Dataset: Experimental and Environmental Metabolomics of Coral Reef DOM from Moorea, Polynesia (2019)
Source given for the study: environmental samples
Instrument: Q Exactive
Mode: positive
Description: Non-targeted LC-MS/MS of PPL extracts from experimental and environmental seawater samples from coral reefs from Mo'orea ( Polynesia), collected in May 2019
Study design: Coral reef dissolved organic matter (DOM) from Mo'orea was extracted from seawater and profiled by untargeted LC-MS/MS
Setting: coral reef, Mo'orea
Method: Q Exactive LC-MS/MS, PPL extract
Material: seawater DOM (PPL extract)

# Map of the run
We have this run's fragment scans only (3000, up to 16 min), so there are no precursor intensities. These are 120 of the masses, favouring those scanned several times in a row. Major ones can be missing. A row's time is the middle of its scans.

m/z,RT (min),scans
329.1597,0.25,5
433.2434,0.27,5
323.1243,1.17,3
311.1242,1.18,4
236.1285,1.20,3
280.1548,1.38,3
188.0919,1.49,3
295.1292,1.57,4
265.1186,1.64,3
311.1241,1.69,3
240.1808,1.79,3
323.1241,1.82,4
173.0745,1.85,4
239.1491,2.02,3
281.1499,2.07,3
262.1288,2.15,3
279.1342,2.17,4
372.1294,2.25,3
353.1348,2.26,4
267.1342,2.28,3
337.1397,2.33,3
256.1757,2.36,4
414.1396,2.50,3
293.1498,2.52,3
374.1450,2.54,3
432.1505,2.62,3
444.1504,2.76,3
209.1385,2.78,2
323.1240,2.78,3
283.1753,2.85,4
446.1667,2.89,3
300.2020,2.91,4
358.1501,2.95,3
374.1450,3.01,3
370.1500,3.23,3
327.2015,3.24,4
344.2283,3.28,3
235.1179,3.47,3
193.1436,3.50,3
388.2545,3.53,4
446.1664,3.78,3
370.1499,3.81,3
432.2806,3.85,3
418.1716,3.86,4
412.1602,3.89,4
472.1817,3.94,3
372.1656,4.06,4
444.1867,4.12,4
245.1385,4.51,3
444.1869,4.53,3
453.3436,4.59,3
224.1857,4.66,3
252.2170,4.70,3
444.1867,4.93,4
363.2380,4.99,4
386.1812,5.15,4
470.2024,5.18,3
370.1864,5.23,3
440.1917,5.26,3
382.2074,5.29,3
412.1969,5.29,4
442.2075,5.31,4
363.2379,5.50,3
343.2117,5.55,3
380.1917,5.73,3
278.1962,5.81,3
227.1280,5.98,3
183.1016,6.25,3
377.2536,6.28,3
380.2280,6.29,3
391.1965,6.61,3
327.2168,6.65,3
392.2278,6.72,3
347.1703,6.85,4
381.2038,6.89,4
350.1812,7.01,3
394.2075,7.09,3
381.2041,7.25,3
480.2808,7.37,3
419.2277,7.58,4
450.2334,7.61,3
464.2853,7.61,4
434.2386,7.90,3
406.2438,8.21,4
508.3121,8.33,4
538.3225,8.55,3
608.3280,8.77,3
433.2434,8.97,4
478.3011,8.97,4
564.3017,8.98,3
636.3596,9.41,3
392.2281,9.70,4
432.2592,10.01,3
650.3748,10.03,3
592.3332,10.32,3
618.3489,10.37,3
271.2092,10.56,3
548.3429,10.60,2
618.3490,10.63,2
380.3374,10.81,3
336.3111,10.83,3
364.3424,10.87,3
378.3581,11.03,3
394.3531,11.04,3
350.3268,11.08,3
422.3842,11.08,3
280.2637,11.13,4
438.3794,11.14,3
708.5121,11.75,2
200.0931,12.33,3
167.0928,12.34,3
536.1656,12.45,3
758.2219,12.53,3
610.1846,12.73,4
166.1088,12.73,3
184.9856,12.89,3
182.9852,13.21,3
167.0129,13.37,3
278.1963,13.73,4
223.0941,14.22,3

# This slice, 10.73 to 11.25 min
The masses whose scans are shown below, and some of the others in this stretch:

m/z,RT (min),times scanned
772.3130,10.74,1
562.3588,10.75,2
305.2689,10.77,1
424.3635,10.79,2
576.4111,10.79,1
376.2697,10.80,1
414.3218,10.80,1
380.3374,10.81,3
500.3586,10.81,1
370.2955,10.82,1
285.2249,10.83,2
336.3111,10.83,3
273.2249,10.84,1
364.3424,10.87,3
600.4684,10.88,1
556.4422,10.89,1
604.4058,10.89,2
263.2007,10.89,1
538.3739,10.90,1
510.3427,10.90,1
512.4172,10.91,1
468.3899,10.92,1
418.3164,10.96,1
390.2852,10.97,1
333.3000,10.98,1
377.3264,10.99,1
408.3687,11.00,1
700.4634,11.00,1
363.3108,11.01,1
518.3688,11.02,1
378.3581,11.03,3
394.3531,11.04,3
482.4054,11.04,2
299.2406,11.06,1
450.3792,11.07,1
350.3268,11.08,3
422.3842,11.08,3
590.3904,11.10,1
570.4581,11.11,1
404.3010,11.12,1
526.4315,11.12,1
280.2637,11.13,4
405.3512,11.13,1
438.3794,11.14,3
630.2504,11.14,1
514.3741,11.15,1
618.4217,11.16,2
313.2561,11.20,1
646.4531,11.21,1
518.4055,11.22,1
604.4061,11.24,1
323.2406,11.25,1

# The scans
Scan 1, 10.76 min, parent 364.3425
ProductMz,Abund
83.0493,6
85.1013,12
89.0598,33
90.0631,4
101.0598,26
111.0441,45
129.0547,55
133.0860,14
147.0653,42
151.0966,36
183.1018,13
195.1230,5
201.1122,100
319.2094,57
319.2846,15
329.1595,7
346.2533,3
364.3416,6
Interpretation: Ion formula probably C20H46NO4+.

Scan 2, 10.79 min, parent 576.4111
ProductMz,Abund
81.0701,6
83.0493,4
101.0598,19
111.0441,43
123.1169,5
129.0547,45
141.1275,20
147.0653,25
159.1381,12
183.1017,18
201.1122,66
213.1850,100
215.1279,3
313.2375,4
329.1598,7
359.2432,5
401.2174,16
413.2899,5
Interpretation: C30H58NO9+; most likely C30H54O9 as [M+NH4]+. No structure assigned. This scan alone may not settle the call.
Peaks:
  413.2899 = C23H41O6+
  359.2432 = C19H35O6+
  313.2375 = C18H33O4+
  213.1850 = C13H25O2+
  201.1122 = C10H17O4+
  183.1017 = C10H15O3+
  159.1381 = C9H19O2+
  141.1275 = C9H17O+
  123.1169 = C9H15+
  111.0441 = C6H7O2+
  101.0598 = C5H9O2+
  83.0493 = C5H7O+
  81.0701 = C6H9+
Possible structures for C30H54O9 [M+NH4]+ (probability):
  CCCCCCCCc1ccc(OCCOCCOCCOCCOCCOCCOCCOCCO)cc1 11%
  CCCCCCCCc1ccccc1OCCOCCOCCOCCOCCOCCOCCOCCO 6%
  Anapoe-X-114, CC(C)(C)CC(C)(C)c1ccc(OCCOCCOCCOCCOCCOCCOCCOCCO)cc1 3%
  other 80%

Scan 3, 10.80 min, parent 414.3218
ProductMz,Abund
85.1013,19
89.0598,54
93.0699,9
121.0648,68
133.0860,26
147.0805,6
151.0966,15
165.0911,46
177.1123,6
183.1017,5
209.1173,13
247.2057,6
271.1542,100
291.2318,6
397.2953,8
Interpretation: C23H44NO5+; most likely C23H40O5 as [M+NH4]+. No structure assigned.
Peaks:
  397.2953 = C23H41O5+ (loss of NH3)
  271.1542 = C14H23O5+
  209.1173 = C12H17O3+
  183.1017 = C10H15O3+
  165.0911 = C10H13O2+
  151.0966 = C6H15O4+
  121.0648 = C8H9O+
  93.0699 = C7H9+
  85.1013 = C6H13+

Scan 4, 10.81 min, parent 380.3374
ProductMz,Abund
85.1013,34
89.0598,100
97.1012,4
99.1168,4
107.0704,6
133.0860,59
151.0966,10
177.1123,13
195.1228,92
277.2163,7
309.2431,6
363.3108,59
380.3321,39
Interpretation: [M+NH4]+ of C20H42O5; probably 3,6,9,12-Tetraoxatetracosan-1-ol, CCCCCCCCCCCCOCCOCCOCCOCCO or a near isomer. Likely class: Organooxygen compounds.
Peaks:
  363.3108 = C20H43O5+ (loss of NH3)
  195.1228 = C8H19O5+
  151.0966 = C6H15O4+
  107.0704 = C4H11O3+
  85.1013 = C6H13+

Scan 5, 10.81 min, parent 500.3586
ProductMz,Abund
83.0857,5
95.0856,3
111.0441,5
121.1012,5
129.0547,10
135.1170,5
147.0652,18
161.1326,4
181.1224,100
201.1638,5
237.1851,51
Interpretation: Ion formula probably C27H50NO7+.
Peaks:
  237.1851 = C15H25O2+
  201.1638 = C15H21+
  181.1224 = C11H17O2+
  135.1170 = C10H15+
  121.1012 = C9H13+
  111.0441 = C6H7O2+
  83.0857 = C6H11+

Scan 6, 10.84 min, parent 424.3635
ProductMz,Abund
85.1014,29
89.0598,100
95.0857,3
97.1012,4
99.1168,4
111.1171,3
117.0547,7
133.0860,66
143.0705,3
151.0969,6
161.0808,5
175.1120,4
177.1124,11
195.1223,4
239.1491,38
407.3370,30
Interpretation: [M+NH4]+ of C22H46O6; probably Laureth-5, CCCCCCCCCCCCOCCOCCOCCOCCOCCO or a near isomer. Likely class: Organooxygen compounds.
Peaks:
  407.3370 = C22H47O6+ (loss of NH3)
  239.1491 = C10H23O6+
  161.0808 = C7H13O4+
  151.0969 = C6H15O4+
  117.0547 = C5H9O3+
  85.1014 = C6H13+

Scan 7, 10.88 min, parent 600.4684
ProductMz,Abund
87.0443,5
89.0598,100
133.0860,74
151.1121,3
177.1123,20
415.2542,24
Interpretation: [M+NH4]+ of C30H62O10; probably Polidocanol, CCCCCCCCCCCCOCCOCCOCCOCCOCCOCCOCCOCCOCCO or a near isomer. Likely class: Organooxygen compounds.
Peaks:
  415.2542 = C18H39O10+
  177.1123 = C8H17O4+
  133.0860 = C6H13O3+
  89.0598 = C4H9O2+
  87.0443 = C4H7O2+

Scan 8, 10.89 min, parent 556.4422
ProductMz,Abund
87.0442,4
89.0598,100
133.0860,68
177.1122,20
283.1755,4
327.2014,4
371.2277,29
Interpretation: [M+NH4]+ of C28H58O9; probably Octaethylene glycol monododecyl ether, CCCCCCCCCCCCOCCOCCOCCOCCOCCOCCOCCOCCO or a near isomer. Likely class: Organooxygen compounds.
Peaks:
  371.2277 = C16H35O9+
  177.1122 = C8H17O4+
  133.0860 = C6H13O3+
  89.0598 = C4H9O2+
  87.0442 = C4H7O2+

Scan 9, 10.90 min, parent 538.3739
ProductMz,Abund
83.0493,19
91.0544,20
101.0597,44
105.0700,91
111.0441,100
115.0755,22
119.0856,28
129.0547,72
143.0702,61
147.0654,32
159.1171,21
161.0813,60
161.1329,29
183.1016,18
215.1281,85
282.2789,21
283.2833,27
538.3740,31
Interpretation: Ion formula probably C28H53NNaO7+. Another ion of the same compound would help confirm this.
Peaks:
  538.3740 = C28H53NNaO7+ (precursor)
  282.2789 = C18H36NO+
  215.1281 = C11H19O4+
  183.1016 = C10H15O3+
  161.1329 = C12H17+
  161.0813 = C7H13O4+
  159.1171 = C12H15+
  143.0702 = C7H11O3+
  119.0856 = C9H11+
  115.0755 = C6H11O2+
  111.0441 = C6H7O2+
  105.0700 = C8H9+
  101.0597 = C5H9O2+
  91.0544 = C7H7+
  83.0493 = C5H7O+

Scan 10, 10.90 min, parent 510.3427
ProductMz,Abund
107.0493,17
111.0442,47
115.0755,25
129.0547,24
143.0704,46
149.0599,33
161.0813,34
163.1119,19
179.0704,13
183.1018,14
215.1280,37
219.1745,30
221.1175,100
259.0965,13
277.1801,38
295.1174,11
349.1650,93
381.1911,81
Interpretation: C28H48NO7+; most likely C28H44O7 as [M+NH4]+. No structure assigned.
Peaks:
  381.1911 = C20H29O7+
  295.1174 = C15H19O6+
  277.1801 = C17H25O3+
  259.0965 = C15H15O4+
  221.1175 = C13H17O3+
  219.1745 = C15H23O+
  215.1280 = C11H19O4+
  183.1018 = C10H15O3+
  179.0704 = C10H11O3+
  163.1119 = C11H15O+
  161.0813 = C7H13O4+
  149.0599 = C9H9O2+
  143.0704 = C7H11O3+
  115.0755 = C6H11O2+
  111.0442 = C6H7O2+
  107.0493 = C7H7O+

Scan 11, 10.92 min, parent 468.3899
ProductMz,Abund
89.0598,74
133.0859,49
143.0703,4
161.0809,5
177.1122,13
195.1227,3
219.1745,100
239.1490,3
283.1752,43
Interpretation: C24H54NO7+; most likely C24H50O7 as [M+NH4]+. No structure assigned. Likely class: Organooxygen compounds.
Peaks:
  283.1752 = C12H27O7+
  219.1745 = C15H23O+
  161.0809 = C7H13O4+
Possible structures for C24H50O7 [M+NH4]+ (probability):
  Hexaethylene glycol monododecyl ether, CCCCCCCCCCCCOCCOCCOCCOCCOCCOCCO 38%
  CCCCCCCCCCC(C)OCCOCCOCCOCCOCCOCCO (in silico) 5%
  other 57%

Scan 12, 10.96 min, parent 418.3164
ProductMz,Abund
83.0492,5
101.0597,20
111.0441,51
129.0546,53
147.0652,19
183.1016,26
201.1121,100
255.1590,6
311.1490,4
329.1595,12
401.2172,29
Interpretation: C22H44NO6+; most likely C22H40O6 as [M+NH4]+. No structure assigned. Likely class: Fatty Acyls.
Peaks:
  201.1121 = C10H17O4+
  183.1016 = C10H15O3+
  111.0441 = C6H7O2+
  101.0597 = C5H9O2+
  83.0492 = C5H7O+

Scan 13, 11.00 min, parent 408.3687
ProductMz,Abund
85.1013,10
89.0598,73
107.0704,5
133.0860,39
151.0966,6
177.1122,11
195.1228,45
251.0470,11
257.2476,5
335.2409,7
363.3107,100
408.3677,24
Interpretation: Tentatively 2-[2-[2-(2-tetradecoxyethoxy)ethoxy]ethoxy]ethanol, CCCCCCCCCCCCCCOCCOCCOCCOCCO or a related isomer (C22H46O5, [M+NH4]+).
Peaks:
  408.3677 = C22H50NO5+ (precursor)
  363.3107 = C20H43O5+ (loss of C2H7N)
  195.1228 = C8H19O5+
  151.0966 = C6H15O4+
  107.0704 = C4H11O3+
  85.1013 = C6H13+
Possible structures for C22H46O5 [M+NH4]+ (probability):
  2-[2-[2-(2-tetradecoxyethoxy)ethoxy]ethoxy]ethanol, CCCCCCCCCCCCCCOCCOCCOCCOCCO 24%
  other 76%

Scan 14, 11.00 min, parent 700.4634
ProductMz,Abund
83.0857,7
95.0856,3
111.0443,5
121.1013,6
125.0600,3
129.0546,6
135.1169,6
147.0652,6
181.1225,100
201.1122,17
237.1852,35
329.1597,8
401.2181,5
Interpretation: C37H66NO11+; most likely C37H62O11 as [M+NH4]+. No structure assigned.
Peaks:
  401.2181 = C20H33O8+
  329.1597 = C16H25O7+
  237.1852 = C15H25O2+
  201.1122 = C10H17O4+
  181.1225 = C11H17O2+
  135.1169 = C10H15+
  121.1013 = C9H13+
  111.0443 = C6H7O2+
  83.0857 = C6H11+

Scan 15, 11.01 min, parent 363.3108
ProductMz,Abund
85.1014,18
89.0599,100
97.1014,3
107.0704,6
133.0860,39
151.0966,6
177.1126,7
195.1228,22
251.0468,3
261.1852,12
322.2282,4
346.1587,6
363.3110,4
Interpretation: Tentatively 3,6,9,12-Tetraoxatetracosan-1-ol, CCCCCCCCCCCCOCCOCCOCCOCCO or a related isomer (C20H42O5, [M+H]+). Likely class: Organooxygen compounds.
Peaks:
  363.3110 = C20H43O5+ (precursor)
  195.1228 = C8H19O5+
  151.0966 = C6H15O4+
  107.0704 = C4H11O3+
  85.1014 = C6H13+
Possible structures for C20H42O5 [M+H]+ (probability):
  3,6,9,12-Tetraoxatetracosan-1-ol, CCCCCCCCCCCCOCCOCCOCCOCCO 30%
  2-[2-[2-[2-(3-methylundecoxy)ethoxy]ethoxy]ethoxy]ethanol, CCCCCCCCC(C)CCOCCOCCOCCOCCO 3%
  other 67%

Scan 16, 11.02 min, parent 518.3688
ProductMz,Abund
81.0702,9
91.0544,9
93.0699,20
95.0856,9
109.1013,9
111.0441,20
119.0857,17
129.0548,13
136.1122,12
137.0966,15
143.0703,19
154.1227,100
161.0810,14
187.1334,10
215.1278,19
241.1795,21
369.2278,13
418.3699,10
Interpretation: Formula candidates: C27H52NO8+, score 0.77. If C27H52NO8+: fragment formulas: 241.1795 C14H25O3+, 215.1278 C11H19O4+, 187.1334 C10H19O3+, 161.0810 C7H13O4+, 154.1227 C9H16NO+, 143.0703 C7H11O3+, 137.0966 C9H13O+, 119.0857 C9H11+, 111.0441 C6H7O2+, 109.1013 C8H13+, 95.0856 C7H11+, 93.0699 C7H9+, 91.0544 C7H7+, 81.0702 C6H9+. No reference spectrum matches.

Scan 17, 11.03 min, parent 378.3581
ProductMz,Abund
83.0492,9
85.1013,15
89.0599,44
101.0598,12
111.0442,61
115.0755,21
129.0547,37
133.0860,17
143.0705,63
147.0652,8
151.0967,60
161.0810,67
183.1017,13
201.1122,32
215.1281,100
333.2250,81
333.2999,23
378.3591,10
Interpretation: Ion formula probably C21H48NO4+.

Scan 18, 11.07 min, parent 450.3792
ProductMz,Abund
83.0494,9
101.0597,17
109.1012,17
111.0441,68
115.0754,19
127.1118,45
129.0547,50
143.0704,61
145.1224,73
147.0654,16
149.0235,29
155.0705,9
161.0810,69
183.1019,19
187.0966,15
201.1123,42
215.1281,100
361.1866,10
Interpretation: Ion formula probably C24H52NO6+. This scan alone may not settle the call.
Peaks:
  215.1281 = C11H19O4+
  201.1123 = C10H17O4+
  187.0966 = C9H15O4+
  183.1019 = C10H15O3+
  161.0810 = C7H13O4+
  155.0705 = C8H11O3+
  145.1224 = C8H17O2+
  143.0704 = C7H11O3+
  127.1118 = C8H15O+
  115.0754 = C6H11O2+
  111.0441 = C6H7O2+
  109.1012 = C8H13+
  101.0597 = C5H9O2+
  83.0494 = C5H7O+

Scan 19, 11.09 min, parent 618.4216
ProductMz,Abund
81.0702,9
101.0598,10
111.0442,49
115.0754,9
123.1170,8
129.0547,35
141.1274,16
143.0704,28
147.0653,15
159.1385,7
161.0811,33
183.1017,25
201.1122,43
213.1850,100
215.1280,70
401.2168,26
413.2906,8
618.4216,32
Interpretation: C32H60NO10+; most likely C32H56O10 as [M+NH4]+. No structure assigned.
Peaks:
  618.4216 = C32H60NO10+ (precursor)
  413.2906 = C23H41O6+
  401.2168 = C20H33O8+
  215.1280 = C11H19O4+
  213.1850 = C13H25O2+
  201.1122 = C10H17O4+
  183.1017 = C10H15O3+
  161.0811 = C7H13O4+
  159.1385 = C9H19O2+
  143.0704 = C7H11O3+
  141.1274 = C9H17O+
  123.1170 = C9H15+
  115.0754 = C6H11O2+
  111.0442 = C6H7O2+
  101.0598 = C5H9O2+
  81.0702 = C6H9+

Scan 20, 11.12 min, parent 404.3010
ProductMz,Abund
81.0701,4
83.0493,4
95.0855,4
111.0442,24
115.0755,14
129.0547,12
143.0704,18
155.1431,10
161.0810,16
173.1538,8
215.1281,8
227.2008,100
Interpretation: C21H42NO6+; most likely C21H38O6 as [M+NH4]+. No structure assigned. Likely class: Fatty Acyls.
Peaks:
  227.2008 = C14H27O2+
  215.1281 = C11H19O4+
  173.1538 = C10H21O2+
  161.0810 = C7H13O4+
  155.1431 = C10H19O+
  143.0704 = C7H11O3+
  115.0755 = C6H11O2+
  111.0442 = C6H7O2+
  83.0493 = C5H7O+

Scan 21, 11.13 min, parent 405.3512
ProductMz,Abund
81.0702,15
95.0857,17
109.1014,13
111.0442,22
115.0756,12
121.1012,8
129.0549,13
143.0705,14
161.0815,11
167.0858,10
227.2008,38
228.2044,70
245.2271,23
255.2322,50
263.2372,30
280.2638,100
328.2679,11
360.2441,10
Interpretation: Low-mass fragments fit 161.0815 C7H13O4+, 143.0705 C7H11O3+, 121.1012 C9H13+, 115.0756 C6H11O2+, 111.0442 C6H7O2+, 109.1014 C8H13+, 95.0857 C7H11+, 81.0702 C6H9+. No confident formula. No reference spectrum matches.

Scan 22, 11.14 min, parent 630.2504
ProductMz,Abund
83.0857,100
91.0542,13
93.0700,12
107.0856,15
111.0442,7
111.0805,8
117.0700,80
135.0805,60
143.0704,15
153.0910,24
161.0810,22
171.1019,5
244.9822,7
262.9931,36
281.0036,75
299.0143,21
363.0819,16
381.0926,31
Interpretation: Formula candidates: C27H40N3O14+, score 0.56. If C27H40N3O14+: peaks explained: 381.0926 C16H17N2O9+, 363.0819 C16H15N2O8+, 299.0143 C10H7N2O9+, 171.1019 C9H15O3+, 161.0810 C7H13O4+, 153.0910 C9H13O2+, 143.0704 C7H11O3+, 135.0805 C9H11O+, 117.0700 C9H9+, 111.0805 C7H11O+, 111.0442 C6H7O2+, 107.0856 C8H11+, 93.0700 C7H9+, 91.0542 C7H7+, 83.0857 C6H11+. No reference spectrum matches.

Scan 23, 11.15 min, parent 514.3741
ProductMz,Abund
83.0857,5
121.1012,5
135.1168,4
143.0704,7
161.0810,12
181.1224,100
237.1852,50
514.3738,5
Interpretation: Ion formula probably C28H52NO7+.
Peaks:
  514.3738 = C28H52NO7+ (precursor)
  237.1852 = C15H25O2+
  181.1224 = C11H17O2+
  161.0810 = C7H13O4+
  143.0704 = C7H11O3+
  135.1168 = C10H15+
  121.1012 = C9H13+
  83.0857 = C6H11+

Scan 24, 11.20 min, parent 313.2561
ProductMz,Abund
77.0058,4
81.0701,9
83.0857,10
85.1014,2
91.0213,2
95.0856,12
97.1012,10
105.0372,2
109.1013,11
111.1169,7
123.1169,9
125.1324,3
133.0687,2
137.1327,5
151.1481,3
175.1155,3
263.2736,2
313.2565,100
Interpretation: Ion formula probably C19H37OS+.
Peaks:
  313.2565 = C19H37OS+ (precursor)
  263.2736 = C19H35+ (loss of H2OS)
  175.1155 = C9H19OS+
  151.1481 = C11H19+
  137.1327 = C10H17+
  133.0687 = C6H13OS+
  125.1324 = C9H17+
  123.1169 = C9H15+
  111.1169 = C8H15+
  109.1013 = C8H13+
  105.0372 = C4H9OS+
  97.1012 = C7H13+
  95.0856 = C7H11+
  91.0213 = C3H7OS+
  85.1014 = C6H13+
  83.0857 = C6H11+
  81.0701 = C6H9+
  77.0058 = C2H5OS+

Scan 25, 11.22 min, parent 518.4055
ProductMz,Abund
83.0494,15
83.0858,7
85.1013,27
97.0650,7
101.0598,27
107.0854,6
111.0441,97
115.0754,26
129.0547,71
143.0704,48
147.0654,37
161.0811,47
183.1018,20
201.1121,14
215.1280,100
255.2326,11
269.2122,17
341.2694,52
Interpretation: C28H56NO7+; most likely C28H52O7 as [M+NH4]+. No structure assigned. Likely class: Fatty Acyls.
Peaks:
  341.2694 = C20H37O4+
  269.2122 = C16H29O3+
  255.2326 = C16H31O2+
  215.1280 = C11H19O4+
  201.1121 = C10H17O4+
  183.1018 = C10H15O3+
  161.0811 = C7H13O4+
  143.0704 = C7H11O3+
  115.0754 = C6H11O2+
  111.0441 = C6H7O2+
  107.0854 = C8H11+
  101.0598 = C5H9O2+
  97.0650 = C6H9O+
  85.1013 = C6H13+
  83.0858 = C6H11+
  83.0494 = C5H7O+

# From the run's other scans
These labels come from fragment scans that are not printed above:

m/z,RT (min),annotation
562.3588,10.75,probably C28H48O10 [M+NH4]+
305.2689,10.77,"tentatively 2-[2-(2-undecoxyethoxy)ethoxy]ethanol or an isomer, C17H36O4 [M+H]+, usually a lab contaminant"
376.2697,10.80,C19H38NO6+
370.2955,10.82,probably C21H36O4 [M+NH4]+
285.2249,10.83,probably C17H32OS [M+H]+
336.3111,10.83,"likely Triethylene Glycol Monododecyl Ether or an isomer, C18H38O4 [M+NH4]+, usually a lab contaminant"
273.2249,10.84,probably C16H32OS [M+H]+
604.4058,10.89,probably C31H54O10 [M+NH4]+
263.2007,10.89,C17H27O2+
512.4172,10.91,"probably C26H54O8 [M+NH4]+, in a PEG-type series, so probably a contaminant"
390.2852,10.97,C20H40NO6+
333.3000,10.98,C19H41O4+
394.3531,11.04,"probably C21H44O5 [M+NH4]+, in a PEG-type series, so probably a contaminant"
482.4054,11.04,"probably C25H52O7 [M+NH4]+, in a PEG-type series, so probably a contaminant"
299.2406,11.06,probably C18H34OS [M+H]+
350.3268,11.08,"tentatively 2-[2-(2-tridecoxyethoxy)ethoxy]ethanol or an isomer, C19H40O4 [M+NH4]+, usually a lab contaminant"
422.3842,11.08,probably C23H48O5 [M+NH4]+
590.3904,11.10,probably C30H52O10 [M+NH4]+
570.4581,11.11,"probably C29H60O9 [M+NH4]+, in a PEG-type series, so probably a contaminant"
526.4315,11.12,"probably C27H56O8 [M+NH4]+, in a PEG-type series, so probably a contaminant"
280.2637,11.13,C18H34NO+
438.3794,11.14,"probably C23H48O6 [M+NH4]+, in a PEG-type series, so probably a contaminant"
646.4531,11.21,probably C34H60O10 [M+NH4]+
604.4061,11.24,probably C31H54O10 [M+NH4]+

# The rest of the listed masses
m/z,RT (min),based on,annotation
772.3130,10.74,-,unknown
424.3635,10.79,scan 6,"likely Laureth-5 or an isomer, C22H46O6 [M+NH4]+, usually a lab contaminant"
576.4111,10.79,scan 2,probably C30H54O9 [M+NH4]+
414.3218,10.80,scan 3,probably C23H40O5 [M+NH4]+
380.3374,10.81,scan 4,"likely 3,6,9,12-Tetraoxatetracosan-1-ol or an isomer, C20H42O5 [M+NH4]+, usually a lab contaminant"
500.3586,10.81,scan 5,tentatively C27H50NO7+
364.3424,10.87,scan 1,"tentatively C20H46NO4+, in a PEG-type series, so probably a contaminant"
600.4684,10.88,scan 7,"likely Polidocanol or an isomer, C30H62O10 [M+NH4]+, usually a lab contaminant"
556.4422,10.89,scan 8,"likely Octaethylene glycol monododecyl ether or an isomer, C28H58O9 [M+NH4]+, usually a lab contaminant"
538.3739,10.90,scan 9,tentatively C28H53NNaO7+
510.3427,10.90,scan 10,probably C28H44O7 [M+NH4]+
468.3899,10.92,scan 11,"probably C24H50O7 [M+NH4]+, in a PEG-type series, so probably a contaminant"
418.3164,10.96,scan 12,probably C22H40O6 [M+NH4]+
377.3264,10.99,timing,"probably [M+H]+ of the molecule that gives 394.3531 (C21H44O5), in a PEG-type series, so probably a contaminant"
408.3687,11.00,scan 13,"tentatively 2-[2-[2-(2-tetradecoxyethoxy)ethoxy]ethoxy]ethanol or an isomer, C22H46O5 [M+NH4]+, usually a lab contaminant"
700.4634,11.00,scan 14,probably C37H62O11 [M+NH4]+
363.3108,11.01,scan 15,"tentatively 3,6,9,12-Tetraoxatetracosan-1-ol or an isomer, C20H42O5 [M+H]+, usually a lab contaminant"
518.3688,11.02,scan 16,unknown
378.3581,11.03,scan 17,tentatively C21H48NO4+
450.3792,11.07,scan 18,tentatively C24H52NO6+
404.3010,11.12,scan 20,probably C21H38O6 [M+NH4]+
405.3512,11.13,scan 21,unknown
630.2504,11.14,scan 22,unknown
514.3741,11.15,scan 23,tentatively C28H52NO7+
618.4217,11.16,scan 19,probably C32H56O10 [M+NH4]+
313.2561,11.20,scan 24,tentatively C19H37OS+
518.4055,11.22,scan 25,probably C28H52O7 [M+NH4]+
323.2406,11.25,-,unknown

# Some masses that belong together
- At 11.04 min, 2 masses probably come from one molecule, C21H44O5, in a PEG-type series, so probably a contaminant: 394.3531 [M+NH4]+ and 377.3264 [M+H]+.